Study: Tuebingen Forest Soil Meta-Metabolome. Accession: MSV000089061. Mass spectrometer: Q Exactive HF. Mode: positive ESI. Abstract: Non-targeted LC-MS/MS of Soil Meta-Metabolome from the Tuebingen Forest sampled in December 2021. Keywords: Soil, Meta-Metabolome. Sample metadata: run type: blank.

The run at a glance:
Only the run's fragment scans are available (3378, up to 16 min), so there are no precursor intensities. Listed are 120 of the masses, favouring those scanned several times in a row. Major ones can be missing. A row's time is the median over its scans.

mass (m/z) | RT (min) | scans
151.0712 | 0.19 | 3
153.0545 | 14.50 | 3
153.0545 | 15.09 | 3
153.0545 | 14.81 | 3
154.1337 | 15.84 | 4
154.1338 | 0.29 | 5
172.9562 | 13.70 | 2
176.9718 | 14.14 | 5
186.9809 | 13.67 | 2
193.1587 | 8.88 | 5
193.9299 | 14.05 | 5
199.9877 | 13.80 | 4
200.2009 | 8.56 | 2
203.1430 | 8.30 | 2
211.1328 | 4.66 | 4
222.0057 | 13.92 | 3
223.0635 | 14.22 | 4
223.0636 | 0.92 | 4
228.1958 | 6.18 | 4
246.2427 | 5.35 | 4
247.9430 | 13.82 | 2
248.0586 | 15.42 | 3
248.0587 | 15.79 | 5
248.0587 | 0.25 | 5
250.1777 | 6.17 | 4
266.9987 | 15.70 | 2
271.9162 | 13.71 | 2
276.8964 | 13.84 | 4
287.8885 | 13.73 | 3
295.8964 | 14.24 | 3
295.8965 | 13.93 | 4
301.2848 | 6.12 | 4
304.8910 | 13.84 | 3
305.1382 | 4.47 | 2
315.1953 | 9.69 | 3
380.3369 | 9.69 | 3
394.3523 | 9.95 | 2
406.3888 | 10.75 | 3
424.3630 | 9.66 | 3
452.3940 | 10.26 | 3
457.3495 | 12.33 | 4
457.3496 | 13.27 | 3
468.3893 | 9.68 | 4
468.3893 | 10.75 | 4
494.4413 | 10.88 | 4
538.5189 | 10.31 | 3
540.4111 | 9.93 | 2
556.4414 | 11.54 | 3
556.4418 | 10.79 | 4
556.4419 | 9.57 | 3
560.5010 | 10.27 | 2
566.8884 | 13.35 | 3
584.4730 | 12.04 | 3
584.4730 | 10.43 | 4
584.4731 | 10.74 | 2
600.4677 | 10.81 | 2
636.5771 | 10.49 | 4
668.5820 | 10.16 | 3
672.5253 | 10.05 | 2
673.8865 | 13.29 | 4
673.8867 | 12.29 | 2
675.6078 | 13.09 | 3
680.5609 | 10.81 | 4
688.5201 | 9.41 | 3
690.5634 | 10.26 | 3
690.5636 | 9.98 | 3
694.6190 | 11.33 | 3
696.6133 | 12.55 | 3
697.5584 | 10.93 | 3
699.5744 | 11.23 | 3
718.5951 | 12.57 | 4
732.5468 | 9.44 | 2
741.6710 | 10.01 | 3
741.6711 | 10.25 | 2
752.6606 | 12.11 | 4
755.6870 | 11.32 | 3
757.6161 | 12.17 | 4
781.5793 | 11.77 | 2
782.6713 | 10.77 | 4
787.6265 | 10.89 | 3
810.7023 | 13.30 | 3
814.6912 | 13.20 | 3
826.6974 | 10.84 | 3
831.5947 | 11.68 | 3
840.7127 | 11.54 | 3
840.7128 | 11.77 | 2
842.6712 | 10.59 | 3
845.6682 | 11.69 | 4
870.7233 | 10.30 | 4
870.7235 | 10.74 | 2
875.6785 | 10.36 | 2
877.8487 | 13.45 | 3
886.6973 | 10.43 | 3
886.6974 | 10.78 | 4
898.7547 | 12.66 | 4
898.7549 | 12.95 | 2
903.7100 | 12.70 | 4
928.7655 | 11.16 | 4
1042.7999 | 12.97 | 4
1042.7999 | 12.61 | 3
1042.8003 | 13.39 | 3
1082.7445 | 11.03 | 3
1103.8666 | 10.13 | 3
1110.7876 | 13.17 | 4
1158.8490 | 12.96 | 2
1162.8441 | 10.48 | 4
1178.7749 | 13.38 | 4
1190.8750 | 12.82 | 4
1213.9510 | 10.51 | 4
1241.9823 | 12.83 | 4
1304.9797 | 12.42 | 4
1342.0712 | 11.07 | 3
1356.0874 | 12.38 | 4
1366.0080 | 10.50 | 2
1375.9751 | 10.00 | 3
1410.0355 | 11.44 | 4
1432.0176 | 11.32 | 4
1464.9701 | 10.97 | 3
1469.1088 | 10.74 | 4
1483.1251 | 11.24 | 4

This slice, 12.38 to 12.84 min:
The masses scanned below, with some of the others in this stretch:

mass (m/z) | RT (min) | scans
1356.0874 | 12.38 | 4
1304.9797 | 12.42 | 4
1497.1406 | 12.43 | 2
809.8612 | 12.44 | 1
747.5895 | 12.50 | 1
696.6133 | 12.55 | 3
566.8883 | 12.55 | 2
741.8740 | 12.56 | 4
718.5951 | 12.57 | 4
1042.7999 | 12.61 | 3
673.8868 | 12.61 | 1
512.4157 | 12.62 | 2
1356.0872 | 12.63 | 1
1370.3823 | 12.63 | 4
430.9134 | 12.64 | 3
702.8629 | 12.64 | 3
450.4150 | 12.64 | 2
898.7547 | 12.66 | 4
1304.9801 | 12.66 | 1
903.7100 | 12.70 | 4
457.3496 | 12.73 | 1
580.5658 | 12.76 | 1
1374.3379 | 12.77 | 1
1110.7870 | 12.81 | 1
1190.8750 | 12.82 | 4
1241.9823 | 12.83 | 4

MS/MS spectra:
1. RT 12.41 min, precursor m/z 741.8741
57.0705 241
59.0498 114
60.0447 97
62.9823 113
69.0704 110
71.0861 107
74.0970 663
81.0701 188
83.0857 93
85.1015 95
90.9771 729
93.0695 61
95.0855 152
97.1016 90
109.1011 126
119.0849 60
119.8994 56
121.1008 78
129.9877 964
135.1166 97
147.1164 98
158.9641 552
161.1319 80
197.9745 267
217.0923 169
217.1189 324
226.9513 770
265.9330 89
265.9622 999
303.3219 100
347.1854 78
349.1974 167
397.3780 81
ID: Low-mass fragments fit 109.1011 C8H13+, 97.1016 C7H13+, 95.0855 C7H11+, 85.1015 C6H13+, 83.0857 C6H11+, 81.0701 C6H9+, 74.0970 C4H12N+, 71.0861 C5H11+, 69.0704 C5H9+, 60.0447 C2H6NO+, 59.0498 C3H7O+, 57.0705 C4H9+. Formula: undetermined. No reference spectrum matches.

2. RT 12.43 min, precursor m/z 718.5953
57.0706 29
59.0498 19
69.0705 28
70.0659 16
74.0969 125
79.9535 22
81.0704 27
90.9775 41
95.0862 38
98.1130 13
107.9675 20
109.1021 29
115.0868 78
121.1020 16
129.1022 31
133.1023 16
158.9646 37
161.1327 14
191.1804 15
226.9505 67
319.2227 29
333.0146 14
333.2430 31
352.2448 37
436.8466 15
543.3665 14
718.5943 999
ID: Best ion formula, uncertain: C42H81NNaO6+. Another ion of the same compound would help confirm this.

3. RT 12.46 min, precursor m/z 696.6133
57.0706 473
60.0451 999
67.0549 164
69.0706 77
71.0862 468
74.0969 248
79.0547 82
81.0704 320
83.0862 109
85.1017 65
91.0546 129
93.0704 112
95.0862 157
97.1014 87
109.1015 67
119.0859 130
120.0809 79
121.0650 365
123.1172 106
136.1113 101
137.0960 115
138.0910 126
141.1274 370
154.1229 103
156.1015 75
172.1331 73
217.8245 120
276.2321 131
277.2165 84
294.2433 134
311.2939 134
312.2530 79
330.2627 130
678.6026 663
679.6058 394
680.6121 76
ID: Best ion formula, uncertain: C42H82NO6+.
Fragment ions:
294.2433 C18H32NO2+
277.2165 C18H29O2+
276.2321 C18H30NO+
172.1331 C9H18NO2+
156.1015 C8H14NO2+
154.1229 C9H16NO+
141.1274 C9H17O+
138.0910 C8H12NO+
137.0960 C9H13O+
123.1172 C9H15+
121.0650 C8H9O+
120.0809 C8H10N+
119.0859 C9H11+
109.1015 C8H13+
97.1014 C7H13+
95.0862 C7H11+
93.0704 C7H9+
91.0546 C7H7+
85.1017 C6H13+
83.0862 C6H11+
81.0704 C6H9+
79.0547 C6H7+
74.0969 C4H12N+
71.0862 C5H11+
69.0706 C5H9+
67.0549 C5H7+
60.0451 C2H6NO+
57.0706 C4H9+

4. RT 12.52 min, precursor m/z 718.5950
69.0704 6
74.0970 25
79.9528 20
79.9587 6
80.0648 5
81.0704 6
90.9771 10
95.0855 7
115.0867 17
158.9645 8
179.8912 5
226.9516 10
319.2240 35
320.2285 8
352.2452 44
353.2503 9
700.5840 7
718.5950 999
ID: Best ion formula, uncertain: C42H81NNaO6+. Another ion of the same compound would help confirm this.

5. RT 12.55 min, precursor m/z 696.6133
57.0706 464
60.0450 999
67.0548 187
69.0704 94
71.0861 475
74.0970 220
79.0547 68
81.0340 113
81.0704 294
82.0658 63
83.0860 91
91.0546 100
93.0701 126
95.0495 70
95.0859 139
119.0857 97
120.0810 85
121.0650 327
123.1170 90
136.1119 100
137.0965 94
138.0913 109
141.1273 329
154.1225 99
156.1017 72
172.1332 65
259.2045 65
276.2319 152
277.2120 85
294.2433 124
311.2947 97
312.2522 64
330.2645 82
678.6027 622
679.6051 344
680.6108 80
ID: Best ion formula, uncertain: C42H82NO6+.
Fragment ions:
330.2645 C18H36NO4+
311.2947 C20H39O2+
294.2433 C18H32NO2+
172.1332 C9H18NO2+
156.1017 C8H14NO2+
154.1225 C9H16NO+
141.1273 C9H17O+
138.0913 C8H12NO+
137.0965 C9H13O+
136.1119 C9H14N+
123.1170 C9H15+
121.0650 C8H9O+
120.0810 C8H10N+
119.0857 C9H11+
95.0859 C7H11+
95.0495 C6H7O+
93.0701 C7H9+
91.0546 C7H7+
83.0860 C6H11+
82.0658 C5H8N+
81.0704 C6H9+
81.0340 C5H5O+
79.0547 C6H7+
74.0970 C4H12N+
71.0861 C5H11+
69.0704 C5H9+
67.0548 C5H7+
60.0450 C2H6NO+
57.0706 C4H9+

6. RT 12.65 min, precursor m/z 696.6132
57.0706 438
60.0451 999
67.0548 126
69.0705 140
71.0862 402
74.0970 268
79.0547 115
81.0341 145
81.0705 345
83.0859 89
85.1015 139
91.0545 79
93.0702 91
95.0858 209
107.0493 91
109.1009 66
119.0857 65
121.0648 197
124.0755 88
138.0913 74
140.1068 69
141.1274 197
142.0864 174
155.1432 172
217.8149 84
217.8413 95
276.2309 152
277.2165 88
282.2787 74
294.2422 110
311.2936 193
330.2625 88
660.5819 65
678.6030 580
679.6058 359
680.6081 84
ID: Best ion formula, uncertain: C42H82NO6+.
Fragment ions:
678.6030 C42H80NO5+ (H2O lost)
277.2165 C18H29O2+
155.1432 C10H19O+
142.0864 C7H12NO2+
141.1274 C9H17O+
140.1068 C8H14NO+
138.0913 C8H12NO+
124.0755 C7H10NO+
121.0648 C8H9O+
119.0857 C9H11+
109.1009 C8H13+
107.0493 C7H7O+
95.0858 C7H11+
93.0702 C7H9+
91.0545 C7H7+
85.1015 C6H13+
83.0859 C6H11+
81.0705 C6H9+
81.0341 C5H5O+
79.0547 C6H7+
74.0970 C4H12N+
71.0862 C5H11+
69.0705 C5H9+
67.0548 C5H7+
60.0451 C2H6NO+
57.0706 C4H9+

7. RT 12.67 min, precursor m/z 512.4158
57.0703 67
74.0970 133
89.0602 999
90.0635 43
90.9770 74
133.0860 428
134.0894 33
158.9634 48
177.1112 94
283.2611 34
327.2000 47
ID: [M+NH4]+ of C26H54O8; a weak lead is Dodecylheptaglycol, CCCCCCCCCCCCOCCOCCOCCOCCOCCOCCOCCO or something close to it. Class: Organooxygen compounds.
Fragment ions:
133.0860 C6H13O3+
89.0602 C4H9O2+
57.0703 C4H9+

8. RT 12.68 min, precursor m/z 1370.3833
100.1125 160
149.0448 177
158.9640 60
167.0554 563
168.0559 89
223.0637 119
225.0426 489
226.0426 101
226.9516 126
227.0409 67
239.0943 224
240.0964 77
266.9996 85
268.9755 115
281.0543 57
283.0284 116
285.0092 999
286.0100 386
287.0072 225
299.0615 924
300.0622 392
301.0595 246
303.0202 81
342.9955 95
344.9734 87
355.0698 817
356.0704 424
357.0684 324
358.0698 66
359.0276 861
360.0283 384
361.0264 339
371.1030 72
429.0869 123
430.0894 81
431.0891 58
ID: Reads as siloxane background ion.

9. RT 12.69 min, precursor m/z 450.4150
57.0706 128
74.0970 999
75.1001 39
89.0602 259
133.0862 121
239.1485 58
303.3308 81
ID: Best ion formula, uncertain: C25H56NO5+.
Fragment ions:
57.0706 C4H9+

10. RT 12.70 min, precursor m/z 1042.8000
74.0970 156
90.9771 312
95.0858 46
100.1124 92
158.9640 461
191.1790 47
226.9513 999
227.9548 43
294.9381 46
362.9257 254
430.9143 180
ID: Reads as salt cluster ion.

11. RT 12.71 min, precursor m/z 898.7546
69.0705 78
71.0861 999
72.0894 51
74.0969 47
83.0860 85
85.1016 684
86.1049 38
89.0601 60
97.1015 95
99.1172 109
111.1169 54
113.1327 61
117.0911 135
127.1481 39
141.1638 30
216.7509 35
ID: Low-mass fragments fit 117.0911 C6H13O2+, 113.1327 C8H17+, 111.1169 C8H15+, 99.1172 C7H15+, 97.1015 C7H13+, 89.0601 C4H9O2+, 85.1016 C6H13+, 83.0860 C6H11+, 71.0861 C5H11+, 69.0705 C5H9+. Formula: undetermined. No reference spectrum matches.

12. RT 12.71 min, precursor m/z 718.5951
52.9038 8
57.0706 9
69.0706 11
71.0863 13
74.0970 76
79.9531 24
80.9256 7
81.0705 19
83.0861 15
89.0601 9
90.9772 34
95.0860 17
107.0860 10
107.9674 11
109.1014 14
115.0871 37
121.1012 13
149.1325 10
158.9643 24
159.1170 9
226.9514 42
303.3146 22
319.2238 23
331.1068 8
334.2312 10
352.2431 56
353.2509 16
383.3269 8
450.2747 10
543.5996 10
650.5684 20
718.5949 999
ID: Best ion formula, uncertain: C42H81NNaO6+. Another ion of the same compound would help confirm this.

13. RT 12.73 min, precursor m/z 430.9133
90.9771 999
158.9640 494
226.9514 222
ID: Reads as salt cluster ion.

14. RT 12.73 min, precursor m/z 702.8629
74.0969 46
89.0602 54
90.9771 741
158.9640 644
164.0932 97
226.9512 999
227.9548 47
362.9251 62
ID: Low-mass fragments fit 164.0932 C7H10N5+, 89.0602 C4H9O2+. Formula: undetermined. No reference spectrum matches.

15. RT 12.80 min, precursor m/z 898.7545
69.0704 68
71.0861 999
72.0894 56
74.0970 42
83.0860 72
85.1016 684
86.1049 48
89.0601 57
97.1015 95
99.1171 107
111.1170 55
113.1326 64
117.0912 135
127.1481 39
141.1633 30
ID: Low-mass fragments fit 117.0912 C6H13O2+, 113.1326 C8H17+, 111.1170 C8H15+, 99.1171 C7H15+, 97.1015 C7H13+, 89.0601 C4H9O2+, 85.1016 C6H13+, 83.0860 C6H11+, 71.0861 C5H11+, 69.0704 C5H9+. Formula: undetermined. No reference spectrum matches.

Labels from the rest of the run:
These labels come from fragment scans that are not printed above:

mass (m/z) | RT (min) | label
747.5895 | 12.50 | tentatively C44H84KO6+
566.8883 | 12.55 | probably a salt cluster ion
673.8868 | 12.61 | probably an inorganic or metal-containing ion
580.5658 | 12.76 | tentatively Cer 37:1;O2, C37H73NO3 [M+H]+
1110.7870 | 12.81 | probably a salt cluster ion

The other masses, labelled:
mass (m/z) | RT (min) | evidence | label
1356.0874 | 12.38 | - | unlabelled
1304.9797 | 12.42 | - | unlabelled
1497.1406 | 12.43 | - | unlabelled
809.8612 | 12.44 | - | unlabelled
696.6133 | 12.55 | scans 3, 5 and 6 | tentatively C42H82NO6+
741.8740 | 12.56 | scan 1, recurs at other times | unlabelled (perhaps background, or a peak's tail)
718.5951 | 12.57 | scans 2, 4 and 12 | tentatively C42H81NNaO6+
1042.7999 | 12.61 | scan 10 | probably a salt cluster ion
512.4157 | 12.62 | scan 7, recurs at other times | tentatively Dodecylheptaglycol or an isomer, C26H54O8 [M+NH4]+, usually a lab contaminant (perhaps background, or a peak's tail)
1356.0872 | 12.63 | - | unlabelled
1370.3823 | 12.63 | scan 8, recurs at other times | probably a siloxane background ion (perhaps background, or a peak's tail)
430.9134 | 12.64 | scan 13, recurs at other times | probably a salt cluster ion (perhaps background, or a peak's tail)
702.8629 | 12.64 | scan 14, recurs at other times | unlabelled (perhaps background, or a peak's tail)
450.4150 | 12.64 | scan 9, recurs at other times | tentatively C25H56NO5+ (perhaps background, or a peak's tail)
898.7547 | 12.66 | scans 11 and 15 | unlabelled
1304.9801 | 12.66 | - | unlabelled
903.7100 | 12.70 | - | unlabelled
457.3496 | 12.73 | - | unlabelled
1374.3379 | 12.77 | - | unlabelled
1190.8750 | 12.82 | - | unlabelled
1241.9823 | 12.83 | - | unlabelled